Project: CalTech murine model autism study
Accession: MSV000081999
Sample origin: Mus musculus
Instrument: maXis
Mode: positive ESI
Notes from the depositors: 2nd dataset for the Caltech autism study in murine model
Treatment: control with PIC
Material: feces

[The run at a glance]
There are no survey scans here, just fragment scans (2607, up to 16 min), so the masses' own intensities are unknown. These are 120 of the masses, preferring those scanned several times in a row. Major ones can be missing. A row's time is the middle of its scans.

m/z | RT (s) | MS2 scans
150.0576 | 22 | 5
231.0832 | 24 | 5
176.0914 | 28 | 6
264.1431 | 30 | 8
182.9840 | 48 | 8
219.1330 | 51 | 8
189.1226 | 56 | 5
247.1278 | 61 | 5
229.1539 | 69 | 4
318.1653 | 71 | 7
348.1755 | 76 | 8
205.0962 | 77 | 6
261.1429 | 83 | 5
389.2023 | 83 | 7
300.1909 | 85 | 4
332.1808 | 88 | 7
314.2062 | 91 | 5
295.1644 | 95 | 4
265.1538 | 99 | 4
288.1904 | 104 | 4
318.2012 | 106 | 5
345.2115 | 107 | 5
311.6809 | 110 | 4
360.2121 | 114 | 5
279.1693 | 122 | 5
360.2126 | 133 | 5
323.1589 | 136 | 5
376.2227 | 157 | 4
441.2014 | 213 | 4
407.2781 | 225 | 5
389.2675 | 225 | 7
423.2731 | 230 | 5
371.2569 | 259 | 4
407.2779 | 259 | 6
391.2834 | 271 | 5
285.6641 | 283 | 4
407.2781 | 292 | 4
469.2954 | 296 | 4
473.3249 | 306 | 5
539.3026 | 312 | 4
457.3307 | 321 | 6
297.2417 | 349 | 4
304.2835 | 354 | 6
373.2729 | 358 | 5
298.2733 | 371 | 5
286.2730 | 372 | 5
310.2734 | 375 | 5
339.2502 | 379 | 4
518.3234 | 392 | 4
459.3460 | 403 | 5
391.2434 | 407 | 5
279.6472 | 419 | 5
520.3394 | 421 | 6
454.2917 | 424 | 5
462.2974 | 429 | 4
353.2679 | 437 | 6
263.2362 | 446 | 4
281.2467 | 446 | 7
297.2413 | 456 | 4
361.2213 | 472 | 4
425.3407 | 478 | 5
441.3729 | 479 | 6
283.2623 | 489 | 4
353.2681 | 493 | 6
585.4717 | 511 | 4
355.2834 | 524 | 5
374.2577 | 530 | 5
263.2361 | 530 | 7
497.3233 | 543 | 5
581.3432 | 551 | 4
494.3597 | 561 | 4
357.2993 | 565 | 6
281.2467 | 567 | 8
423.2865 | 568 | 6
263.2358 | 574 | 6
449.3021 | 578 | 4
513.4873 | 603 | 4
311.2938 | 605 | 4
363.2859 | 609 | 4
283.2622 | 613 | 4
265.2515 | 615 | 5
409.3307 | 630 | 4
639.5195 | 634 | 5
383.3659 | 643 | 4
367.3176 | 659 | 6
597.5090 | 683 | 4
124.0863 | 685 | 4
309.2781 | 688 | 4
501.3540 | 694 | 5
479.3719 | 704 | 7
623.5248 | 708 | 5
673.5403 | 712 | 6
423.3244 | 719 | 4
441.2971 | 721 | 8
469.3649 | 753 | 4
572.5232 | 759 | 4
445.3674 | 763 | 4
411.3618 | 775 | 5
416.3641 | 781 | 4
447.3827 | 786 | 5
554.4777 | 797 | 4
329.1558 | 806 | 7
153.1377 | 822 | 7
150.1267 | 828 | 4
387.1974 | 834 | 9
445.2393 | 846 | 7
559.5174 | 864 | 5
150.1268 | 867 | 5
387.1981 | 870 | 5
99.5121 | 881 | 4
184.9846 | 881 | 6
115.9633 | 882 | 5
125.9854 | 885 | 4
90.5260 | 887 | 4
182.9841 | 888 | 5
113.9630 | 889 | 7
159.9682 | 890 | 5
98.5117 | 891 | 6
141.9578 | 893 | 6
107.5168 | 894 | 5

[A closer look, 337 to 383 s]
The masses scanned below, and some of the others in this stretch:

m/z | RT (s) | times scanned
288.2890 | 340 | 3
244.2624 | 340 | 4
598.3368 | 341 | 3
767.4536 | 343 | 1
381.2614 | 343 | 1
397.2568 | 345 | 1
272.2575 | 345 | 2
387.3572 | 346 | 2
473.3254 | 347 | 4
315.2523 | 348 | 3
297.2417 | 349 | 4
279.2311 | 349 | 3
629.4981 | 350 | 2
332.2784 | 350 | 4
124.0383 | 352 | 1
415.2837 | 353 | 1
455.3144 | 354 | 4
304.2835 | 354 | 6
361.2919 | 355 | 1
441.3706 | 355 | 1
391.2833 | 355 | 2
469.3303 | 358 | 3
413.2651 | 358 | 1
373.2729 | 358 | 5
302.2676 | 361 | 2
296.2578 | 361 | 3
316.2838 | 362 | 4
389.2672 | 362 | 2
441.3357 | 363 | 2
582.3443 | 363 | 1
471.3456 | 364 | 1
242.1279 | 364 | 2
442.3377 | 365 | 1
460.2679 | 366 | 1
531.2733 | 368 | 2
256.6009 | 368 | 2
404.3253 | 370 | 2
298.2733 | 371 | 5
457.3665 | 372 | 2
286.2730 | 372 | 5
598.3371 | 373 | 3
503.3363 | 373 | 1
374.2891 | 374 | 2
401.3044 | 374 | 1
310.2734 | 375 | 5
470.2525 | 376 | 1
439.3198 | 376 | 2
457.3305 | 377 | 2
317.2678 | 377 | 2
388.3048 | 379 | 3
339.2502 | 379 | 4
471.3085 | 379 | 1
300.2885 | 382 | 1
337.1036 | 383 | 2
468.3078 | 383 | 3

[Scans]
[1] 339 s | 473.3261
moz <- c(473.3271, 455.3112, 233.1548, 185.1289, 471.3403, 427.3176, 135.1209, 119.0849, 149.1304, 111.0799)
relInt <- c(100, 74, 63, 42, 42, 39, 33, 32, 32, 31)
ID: Small ions: 119.0849 C9H11+, 111.0799 C7H11O+.

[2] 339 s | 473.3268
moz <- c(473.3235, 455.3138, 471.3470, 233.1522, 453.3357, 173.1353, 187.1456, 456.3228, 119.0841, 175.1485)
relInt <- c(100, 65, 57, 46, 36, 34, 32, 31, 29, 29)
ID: Best ion formula, uncertain: C29H45O5+. This scan alone may not settle the call.

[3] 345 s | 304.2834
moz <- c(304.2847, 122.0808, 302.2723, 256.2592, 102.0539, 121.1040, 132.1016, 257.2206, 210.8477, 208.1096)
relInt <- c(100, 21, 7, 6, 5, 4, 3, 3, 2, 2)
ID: Best ion formula, uncertain: C17H38NO3+.

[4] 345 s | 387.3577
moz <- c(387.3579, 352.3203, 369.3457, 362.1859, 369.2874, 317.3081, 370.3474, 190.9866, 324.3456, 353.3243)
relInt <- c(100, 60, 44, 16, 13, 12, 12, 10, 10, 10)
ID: Tentative formulas, best first: C22H47N2O3+ 0.17. Precursor loses H2O to 369.3457, H2O + NH3 to 352.3203.

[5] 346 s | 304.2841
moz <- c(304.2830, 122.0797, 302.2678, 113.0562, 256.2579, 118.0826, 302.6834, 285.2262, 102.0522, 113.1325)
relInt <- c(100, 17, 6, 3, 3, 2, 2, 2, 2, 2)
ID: Best ion formula, uncertain: C17H38NO3+. This scan alone may not settle the call.

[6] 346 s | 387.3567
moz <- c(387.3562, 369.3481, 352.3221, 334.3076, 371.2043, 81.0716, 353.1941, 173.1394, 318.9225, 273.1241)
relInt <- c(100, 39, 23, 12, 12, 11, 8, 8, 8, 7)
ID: No annotation.

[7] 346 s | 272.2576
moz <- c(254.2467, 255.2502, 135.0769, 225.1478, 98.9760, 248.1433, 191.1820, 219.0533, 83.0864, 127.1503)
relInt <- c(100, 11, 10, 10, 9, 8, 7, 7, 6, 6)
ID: C16H34NO2+; most likely C16H33NO2 as [M+H]+. No structure assigned. This scan alone may not settle the call. Confidence 0.75.
Assigned peaks:
254.2467 = C16H32NO+ (H2O lost)

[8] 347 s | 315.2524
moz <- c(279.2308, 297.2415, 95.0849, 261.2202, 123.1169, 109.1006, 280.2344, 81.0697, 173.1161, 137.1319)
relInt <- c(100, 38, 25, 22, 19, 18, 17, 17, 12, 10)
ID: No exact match. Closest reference: FA 18:2;O ([M+H]+ 297.2424), shifted by +18.0106 (+H2O). 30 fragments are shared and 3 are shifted. Ion formula C18H35O4+. The scaffold is a hypothesis.
Assigned peaks:
297.2415 = C18H33O3+ (H2O lost)
279.2308 = C18H31O2+ (2 H2O lost)
261.2202 = C18H29O+ (3 H2O lost)
137.1319 = C10H17+
123.1169 = C9H15+
109.1006 = C8H13+
95.0849 = C7H11+
81.0697 = C6H9+

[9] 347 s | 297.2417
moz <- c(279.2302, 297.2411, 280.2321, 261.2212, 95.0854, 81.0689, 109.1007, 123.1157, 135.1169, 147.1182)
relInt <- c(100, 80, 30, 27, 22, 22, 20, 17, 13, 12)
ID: The ion is C18H33O3+. May be an in-source fragment. Confidence 1.00.
Assigned peaks:
297.2411 = C18H33O3+ precursor
279.2302 = C18H31O2+ (H2O lost)
261.2212 = C18H29O+ (2 H2O lost)
135.1169 = C10H15+
123.1157 = C9H15+
109.1007 = C8H13+
95.0854 = C7H11+
81.0689 = C6H9+

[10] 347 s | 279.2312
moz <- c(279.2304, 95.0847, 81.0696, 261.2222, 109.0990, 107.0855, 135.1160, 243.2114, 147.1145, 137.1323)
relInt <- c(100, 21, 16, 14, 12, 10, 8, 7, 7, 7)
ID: The ion is C18H31O2+. This scan alone may not settle the call.

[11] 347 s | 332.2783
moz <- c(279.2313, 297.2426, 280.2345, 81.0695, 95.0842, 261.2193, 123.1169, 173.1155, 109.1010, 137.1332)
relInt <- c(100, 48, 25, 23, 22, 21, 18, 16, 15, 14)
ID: C18H38NO4+; most likely C18H34O4 as [M+NH4]+. No structure assigned. Confidence 0.96.
Assigned peaks:
279.2313 = C18H31O2+ (2 H2O + NH3 lost)
261.2193 = C18H29O+
173.1155 = C9H17O3+
123.1169 = C9H15+
109.1010 = C8H13+
95.0842 = C7H11+
81.0695 = C6H9+

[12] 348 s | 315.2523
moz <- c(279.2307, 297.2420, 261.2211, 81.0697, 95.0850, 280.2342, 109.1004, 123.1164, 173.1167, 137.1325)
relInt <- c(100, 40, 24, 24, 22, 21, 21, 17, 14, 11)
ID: Comes out with scan 11, and the two masses fit one molecule, C18H34O4, as [M+NH4]+ there and [M+H]+ here. The ion is then C18H35O4+.
Assigned peaks:
297.2420 = C18H33O3+ (H2O lost)
279.2307 = C18H31O2+ (2 H2O lost)
261.2211 = C18H29O+ (3 H2O lost)
137.1325 = C10H17+
123.1164 = C9H15+
109.1004 = C8H13+
95.0850 = C7H11+
81.0697 = C6H9+

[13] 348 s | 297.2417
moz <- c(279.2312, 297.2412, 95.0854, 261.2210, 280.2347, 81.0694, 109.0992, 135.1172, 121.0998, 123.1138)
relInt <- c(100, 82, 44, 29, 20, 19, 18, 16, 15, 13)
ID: Comes out with scan 11, and together they fit one molecule, C18H34O4, as [M+NH4]+ there and [M+H-H2O]+ here. That would make the ion C18H33O3+.
Assigned peaks:
297.2412 = C18H33O3+ precursor
279.2312 = C18H31O2+ (H2O lost)
261.2210 = C18H29O+ (2 H2O lost)
121.0998 = C9H13+
95.0854 = C7H11+
81.0694 = C6H9+

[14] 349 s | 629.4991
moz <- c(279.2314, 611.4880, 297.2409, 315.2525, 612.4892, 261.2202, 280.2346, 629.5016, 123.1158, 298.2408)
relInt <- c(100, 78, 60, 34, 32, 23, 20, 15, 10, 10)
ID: Appears at about the same time as scan 11, and the two masses fit one molecule, C18H34O4, as [M+NH4]+ there and [2M+H]+ here. The ion is then C36H69O8+.
Assigned peaks:
629.5016 = C36H69O8+ precursor
611.4880 = C36H67O7+ (H2O lost)
315.2525 = C18H35O4+
297.2409 = C18H33O3+
279.2314 = C18H31O2+
261.2202 = C18H29O+
123.1158 = C9H15+

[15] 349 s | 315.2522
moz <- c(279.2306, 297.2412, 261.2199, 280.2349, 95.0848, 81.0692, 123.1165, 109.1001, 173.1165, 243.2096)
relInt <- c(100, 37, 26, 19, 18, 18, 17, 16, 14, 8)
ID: Appears at about the same time as scan 11, and together they fit one molecule, C18H34O4, as [M+NH4]+ there and [M+H]+ here. The ion is then C18H35O4+.
Assigned peaks:
297.2412 = C18H33O3+ (H2O lost)
279.2306 = C18H31O2+ (2 H2O lost)
261.2199 = C18H29O+ (3 H2O lost)
243.2096 = C18H27+
123.1165 = C9H15+
109.1001 = C8H13+
95.0848 = C7H11+
81.0692 = C6H9+

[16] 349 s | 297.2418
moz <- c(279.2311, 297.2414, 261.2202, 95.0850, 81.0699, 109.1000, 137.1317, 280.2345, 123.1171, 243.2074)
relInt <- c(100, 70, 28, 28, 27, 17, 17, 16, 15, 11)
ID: Appears at about the same time as scan 11, and the two masses fit one molecule, C18H34O4, as [M+NH4]+ there and [M+H-H2O]+ here. That would make the ion C18H33O3+.
Assigned peaks:
297.2414 = C18H33O3+ precursor
279.2311 = C18H31O2+ (H2O lost)
261.2202 = C18H29O+ (2 H2O lost)
137.1317 = C10H17+
123.1171 = C9H15+
109.1000 = C8H13+
95.0850 = C7H11+
81.0699 = C6H9+

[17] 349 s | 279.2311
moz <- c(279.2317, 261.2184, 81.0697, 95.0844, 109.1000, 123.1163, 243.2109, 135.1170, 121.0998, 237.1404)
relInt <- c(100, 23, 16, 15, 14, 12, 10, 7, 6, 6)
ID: The ion is C18H31O2+. This scan alone may not settle the call. Confidence 0.97.
Assigned peaks:
279.2317 = C18H31O2+ precursor
135.1170 = C10H15+
123.1163 = C9H15+
121.0998 = C9H13+
109.1000 = C8H13+
95.0844 = C7H11+
81.0697 = C6H9+

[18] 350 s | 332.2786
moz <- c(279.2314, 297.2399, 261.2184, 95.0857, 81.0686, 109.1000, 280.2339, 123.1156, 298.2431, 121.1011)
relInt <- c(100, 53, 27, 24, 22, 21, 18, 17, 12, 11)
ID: C18H38NO4+; most likely C18H34O4 as [M+NH4]+. No structure assigned. Confidence 0.96.
Assigned peaks:
297.2399 = C18H33O3+ (H2O + NH3 lost)
279.2314 = C18H31O2+ (2 H2O + NH3 lost)
123.1156 = C9H15+
121.1011 = C9H13+
109.1000 = C8H13+
95.0857 = C7H11+
81.0686 = C6H9+

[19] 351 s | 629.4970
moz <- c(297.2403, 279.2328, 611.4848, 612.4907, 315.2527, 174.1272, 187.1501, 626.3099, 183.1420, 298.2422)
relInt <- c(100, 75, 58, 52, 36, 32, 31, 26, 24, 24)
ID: Elutes with scan 11, and together they fit one molecule, C18H34O4, as [M+NH4]+ there and [2M+H]+ here. The ion is then C36H69O8+.

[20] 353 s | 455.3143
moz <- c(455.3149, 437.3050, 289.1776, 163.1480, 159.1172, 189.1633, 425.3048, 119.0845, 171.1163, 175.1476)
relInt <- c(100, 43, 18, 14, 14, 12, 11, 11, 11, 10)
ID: The ion is C29H43O4+. Confidence 1.00.
Assigned peaks:
455.3149 = C29H43O4+ precursor
437.3050 = C29H41O3+ (H2O lost)
425.3048 = C28H41O3+ (CH2O lost)
289.1776 = C18H25O3+
189.1633 = C14H21+
175.1476 = C13H19+
171.1163 = C13H15+
163.1480 = C12H19+
119.0845 = C9H11+

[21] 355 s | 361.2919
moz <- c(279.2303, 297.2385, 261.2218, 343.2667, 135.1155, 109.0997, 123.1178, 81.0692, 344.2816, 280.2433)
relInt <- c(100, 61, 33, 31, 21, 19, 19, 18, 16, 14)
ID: Small ions: 135.1155 C10H15+, 81.0692 C6H9+.

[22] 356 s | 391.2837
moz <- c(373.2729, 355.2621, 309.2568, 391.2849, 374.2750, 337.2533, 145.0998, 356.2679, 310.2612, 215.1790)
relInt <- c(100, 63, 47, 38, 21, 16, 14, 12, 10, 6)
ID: 12-Ketolithocholic acid, C24H38O4, [M+H]+, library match (level 2). SMILES CC(CCC(=O)O)C1CCC2C3CCC4CC(O)CCC4(C)C3CC(=O)C12C No standard was run, so an isomer is possible.
Assigned peaks:
391.2849 = C24H39O4+ precursor
373.2729 = C24H37O3+ (H2O lost)
355.2621 = C24H35O2+ (2 H2O lost)
309.2568 = C23H33+
215.1790 = C16H23+
145.0998 = C11H13+

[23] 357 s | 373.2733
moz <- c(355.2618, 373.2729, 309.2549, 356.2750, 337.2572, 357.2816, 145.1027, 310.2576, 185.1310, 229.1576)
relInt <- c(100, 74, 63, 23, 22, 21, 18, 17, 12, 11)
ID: Elutes with scan 22, and together they fit one molecule, C24H38O4, as [M+H]+ there and [M+H-H2O]+ here. The ion is then C24H37O3+.
Assigned peaks:
373.2729 = C24H37O3+ precursor
355.2618 = C24H35O2+ (H2O lost)
309.2549 = C23H33+ (CH2O2 + H2O lost)
229.1576 = C16H21O+
185.1310 = C14H17+

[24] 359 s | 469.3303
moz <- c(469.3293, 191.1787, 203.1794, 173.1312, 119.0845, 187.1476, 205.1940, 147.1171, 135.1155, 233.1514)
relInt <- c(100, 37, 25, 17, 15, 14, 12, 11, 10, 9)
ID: The ion is C30H45O4+. Confidence 1.00.
Assigned peaks:
469.3293 = C30H45O4+ precursor
233.1514 = C15H21O2+
205.1940 = C15H25+
203.1794 = C15H23+
191.1787 = C14H23+
187.1476 = C14H19+
173.1312 = C13H17+
135.1155 = C10H15+
119.0845 = C9H11+

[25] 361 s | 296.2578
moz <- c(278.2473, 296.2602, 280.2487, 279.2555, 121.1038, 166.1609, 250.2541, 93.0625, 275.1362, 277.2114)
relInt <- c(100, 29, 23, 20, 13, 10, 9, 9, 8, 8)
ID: The ion is C18H34NO2+. Confidence 1.00.
Assigned peaks:
296.2602 = C18H34NO2+ precursor
278.2473 = C18H32NO+ (H2O lost)

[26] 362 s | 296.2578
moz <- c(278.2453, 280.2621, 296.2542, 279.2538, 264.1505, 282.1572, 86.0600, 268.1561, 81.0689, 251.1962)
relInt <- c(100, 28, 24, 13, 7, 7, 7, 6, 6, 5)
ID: The ion is C18H34NO2+. Confidence 1.00.
Assigned peaks:
296.2542 = C18H34NO2+ precursor
278.2453 = C18H32NO+ (H2O lost)
86.0600 = C4H8NO+
81.0689 = C6H9+

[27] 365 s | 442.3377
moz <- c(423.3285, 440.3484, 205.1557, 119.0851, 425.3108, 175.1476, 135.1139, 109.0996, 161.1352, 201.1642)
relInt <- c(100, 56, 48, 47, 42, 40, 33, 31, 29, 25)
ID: Best ion formula, uncertain: C29H45O3+. The selected precursor is its M+1 isotope peak.

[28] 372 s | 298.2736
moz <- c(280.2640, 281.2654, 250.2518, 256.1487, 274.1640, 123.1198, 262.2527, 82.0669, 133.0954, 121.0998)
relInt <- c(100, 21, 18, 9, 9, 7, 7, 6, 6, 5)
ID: The ion is C18H36NO2+.

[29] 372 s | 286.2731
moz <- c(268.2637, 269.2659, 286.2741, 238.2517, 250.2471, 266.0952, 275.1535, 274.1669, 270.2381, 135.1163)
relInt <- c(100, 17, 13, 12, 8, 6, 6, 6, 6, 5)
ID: The ion is C17H36NO2+. This scan alone may not settle the call.

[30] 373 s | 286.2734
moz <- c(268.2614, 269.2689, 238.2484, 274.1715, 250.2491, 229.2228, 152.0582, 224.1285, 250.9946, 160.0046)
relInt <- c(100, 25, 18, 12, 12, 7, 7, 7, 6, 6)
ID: C17H36NO2+; most likely C17H35NO2 as [M+H]+. No structure assigned. Confidence 0.75.
Assigned peaks:
268.2614 = C17H34NO+ (H2O lost)

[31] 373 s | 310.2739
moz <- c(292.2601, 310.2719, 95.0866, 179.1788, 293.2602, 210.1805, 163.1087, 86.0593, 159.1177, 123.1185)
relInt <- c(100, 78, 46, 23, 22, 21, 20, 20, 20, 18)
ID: The ion is C19H36NO2+.

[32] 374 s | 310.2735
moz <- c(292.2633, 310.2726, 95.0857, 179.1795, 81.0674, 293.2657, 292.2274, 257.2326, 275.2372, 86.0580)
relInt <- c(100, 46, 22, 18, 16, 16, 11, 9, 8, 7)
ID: The ion is C19H36NO2+. This scan alone may not settle the call. Confidence 0.97.
Assigned peaks:
310.2726 = C19H36NO2+ precursor
292.2633 = C19H34NO+ (H2O lost)
179.1795 = C13H23+
95.0857 = C7H11+

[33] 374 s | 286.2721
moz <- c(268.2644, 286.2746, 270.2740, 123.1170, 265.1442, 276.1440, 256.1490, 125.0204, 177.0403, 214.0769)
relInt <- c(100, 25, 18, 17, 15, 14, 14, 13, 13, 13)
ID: The ion is C17H36NO2+. This scan alone may not settle the call. Much of the strong signal is not assigned to this ion.

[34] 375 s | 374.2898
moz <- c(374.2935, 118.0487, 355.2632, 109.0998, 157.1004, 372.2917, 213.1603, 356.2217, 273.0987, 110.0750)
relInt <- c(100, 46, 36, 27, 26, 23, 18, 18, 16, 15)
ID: Small ions: 157.1004 C12H13+, 118.0487 C4H8NO3+.

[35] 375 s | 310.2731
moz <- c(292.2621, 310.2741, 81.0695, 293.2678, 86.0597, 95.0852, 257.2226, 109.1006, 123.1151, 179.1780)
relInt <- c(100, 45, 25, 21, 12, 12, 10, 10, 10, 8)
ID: The ion is C19H36NO2+. Confidence 1.00.
Assigned peaks:
310.2741 = C19H36NO2+ precursor
292.2621 = C19H34NO+ (H2O lost)
179.1780 = C13H23+
109.1006 = C8H13+
95.0852 = C7H11+
86.0597 = C4H8NO+
81.0695 = C6H9+

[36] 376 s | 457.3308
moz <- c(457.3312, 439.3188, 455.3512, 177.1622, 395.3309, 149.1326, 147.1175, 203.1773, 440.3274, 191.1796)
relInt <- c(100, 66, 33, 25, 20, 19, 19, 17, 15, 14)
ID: The ion is C29H45O4+.

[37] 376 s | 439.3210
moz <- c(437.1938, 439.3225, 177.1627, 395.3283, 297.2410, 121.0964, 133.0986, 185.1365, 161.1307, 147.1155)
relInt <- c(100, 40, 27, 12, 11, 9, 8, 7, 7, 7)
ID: Best ion formula, uncertain: C29H43O3+. This scan alone may not settle the call.

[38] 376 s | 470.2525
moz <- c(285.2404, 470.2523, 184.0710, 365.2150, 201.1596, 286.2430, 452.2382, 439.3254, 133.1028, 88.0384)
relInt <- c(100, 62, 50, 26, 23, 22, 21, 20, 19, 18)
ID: Small ions: 88.0384 C3H6NO2+.

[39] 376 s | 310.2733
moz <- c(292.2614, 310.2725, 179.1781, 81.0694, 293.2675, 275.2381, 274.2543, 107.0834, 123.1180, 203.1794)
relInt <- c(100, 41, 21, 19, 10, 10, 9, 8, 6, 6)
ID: The ion is C19H36NO2+. Confidence 1.00.
Assigned peaks:
310.2725 = C19H36NO2+ precursor
292.2614 = C19H34NO+ (H2O lost)
179.1781 = C13H23+
81.0694 = C6H9+

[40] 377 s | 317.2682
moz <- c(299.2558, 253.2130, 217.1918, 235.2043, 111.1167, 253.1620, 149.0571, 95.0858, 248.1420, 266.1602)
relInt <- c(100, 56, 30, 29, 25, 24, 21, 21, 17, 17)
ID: The ion is C18H37O4+. Much of the strong signal is not assigned to this ion.

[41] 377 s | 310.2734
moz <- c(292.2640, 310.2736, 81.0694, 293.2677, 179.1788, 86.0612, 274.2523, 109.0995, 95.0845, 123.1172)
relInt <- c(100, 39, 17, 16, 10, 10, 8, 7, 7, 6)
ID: The ion is C19H36NO2+. This scan alone may not settle the call.

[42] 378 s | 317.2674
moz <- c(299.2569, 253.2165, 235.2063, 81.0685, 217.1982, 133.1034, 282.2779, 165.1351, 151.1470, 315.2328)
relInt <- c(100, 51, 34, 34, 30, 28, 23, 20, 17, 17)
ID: C18H37O4+; most likely C18H36O4 as [M+H]+. No structure assigned. Much of the strong signal is not assigned to this ion.

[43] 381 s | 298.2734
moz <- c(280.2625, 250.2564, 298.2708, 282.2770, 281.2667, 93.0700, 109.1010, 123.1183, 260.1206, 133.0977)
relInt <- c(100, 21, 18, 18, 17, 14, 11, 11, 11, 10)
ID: The ion is C18H36NO2+. Confidence 1.00.
Assigned peaks:
298.2708 = C18H36NO2+ precursor
280.2625 = C18H34NO+ (H2O lost)
109.1010 = C8H13+
93.0700 = C7H9+

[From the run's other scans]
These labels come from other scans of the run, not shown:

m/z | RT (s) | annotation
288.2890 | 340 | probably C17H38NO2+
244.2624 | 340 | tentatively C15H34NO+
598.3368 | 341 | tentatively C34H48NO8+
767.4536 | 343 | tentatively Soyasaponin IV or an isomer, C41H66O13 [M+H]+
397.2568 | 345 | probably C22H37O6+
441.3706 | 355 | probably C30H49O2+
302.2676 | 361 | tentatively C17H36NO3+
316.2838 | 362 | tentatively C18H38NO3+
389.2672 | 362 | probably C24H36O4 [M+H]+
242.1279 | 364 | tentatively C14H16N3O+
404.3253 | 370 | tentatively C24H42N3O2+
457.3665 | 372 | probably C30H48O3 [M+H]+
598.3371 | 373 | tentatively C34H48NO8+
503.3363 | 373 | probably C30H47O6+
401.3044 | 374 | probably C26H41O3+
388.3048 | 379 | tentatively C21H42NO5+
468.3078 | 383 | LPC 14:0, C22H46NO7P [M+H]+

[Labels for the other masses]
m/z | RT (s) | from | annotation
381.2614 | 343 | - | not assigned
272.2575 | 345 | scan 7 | probably C16H33NO2 [M+H]+
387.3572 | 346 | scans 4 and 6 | not assigned
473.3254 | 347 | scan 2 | tentatively C29H45O5+
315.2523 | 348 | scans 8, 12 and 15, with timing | probably [M+H]+ of the molecule that gives 332.2784 (C18H34O4)
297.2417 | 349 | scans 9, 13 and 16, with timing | probably [M+H-H2O]+ of the molecule that gives 332.2784 (C18H34O4)
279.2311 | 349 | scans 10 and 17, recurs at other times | probably C18H31O2+ (perhaps background, or a peak's tail)
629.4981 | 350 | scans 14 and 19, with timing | probably [2M+H]+ of the molecule that gives 332.2784 (C18H34O4)
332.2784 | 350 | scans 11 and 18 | probably C18H34O4 [M+NH4]+
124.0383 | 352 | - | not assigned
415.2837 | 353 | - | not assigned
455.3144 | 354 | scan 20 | C29H43O4+
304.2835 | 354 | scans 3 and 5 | tentatively C17H38NO3+
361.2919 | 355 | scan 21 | not assigned
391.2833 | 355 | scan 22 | putatively 12-Ketolithocholic acid, C24H38O4 [M+H]+
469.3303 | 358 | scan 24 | C30H45O4+
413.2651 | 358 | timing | probably [M+Na]+ of the molecule that gives 391.2833 (putatively 12-Ketolithocholic acid)
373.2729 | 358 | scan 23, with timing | probably [M+H-H2O]+ of the molecule that gives 391.2833 (putatively 12-Ketolithocholic acid)
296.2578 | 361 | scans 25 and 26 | C18H34NO2+
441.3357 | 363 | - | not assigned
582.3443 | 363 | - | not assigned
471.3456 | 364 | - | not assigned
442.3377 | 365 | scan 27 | perhaps an isotope peak of C29H45O3+
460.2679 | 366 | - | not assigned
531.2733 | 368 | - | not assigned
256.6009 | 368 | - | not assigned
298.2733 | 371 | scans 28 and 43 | probably C18H36NO2+
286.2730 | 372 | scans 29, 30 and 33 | probably C17H35NO2 [M+H]+
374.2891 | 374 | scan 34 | not assigned
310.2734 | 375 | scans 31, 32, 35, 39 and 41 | probably C19H36NO2+
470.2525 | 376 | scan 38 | not assigned
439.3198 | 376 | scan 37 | tentatively C29H43O3+
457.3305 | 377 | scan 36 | probably C29H45O4+
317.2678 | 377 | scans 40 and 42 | probably C18H36O4 [M+H]+ (the spectrum may be mixed)
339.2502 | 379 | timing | probably [M+Na]+ of the molecule that gives 317.2678 (C18H36O4)
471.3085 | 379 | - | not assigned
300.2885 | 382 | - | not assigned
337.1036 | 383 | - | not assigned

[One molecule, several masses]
- At 350 s, 4 masses probably come from one molecule, C18H34O4: 332.2784 [M+NH4]+, 315.2523 [M+H]+, 297.2417 [M+H-H2O]+ and 629.4981 [2M+H]+.
- At 355 s, 3 masses probably come from one molecule, putatively 12-Ketolithocholic acid (C24H38O4): 391.2833 [M+H]+, 413.2651 [M+Na]+ and 373.2729 [M+H-H2O]+.
- At 377 s, 2 masses probably come from one molecule, C18H36O4: 317.2678 [M+H]+ and 339.2502 [M+Na]+.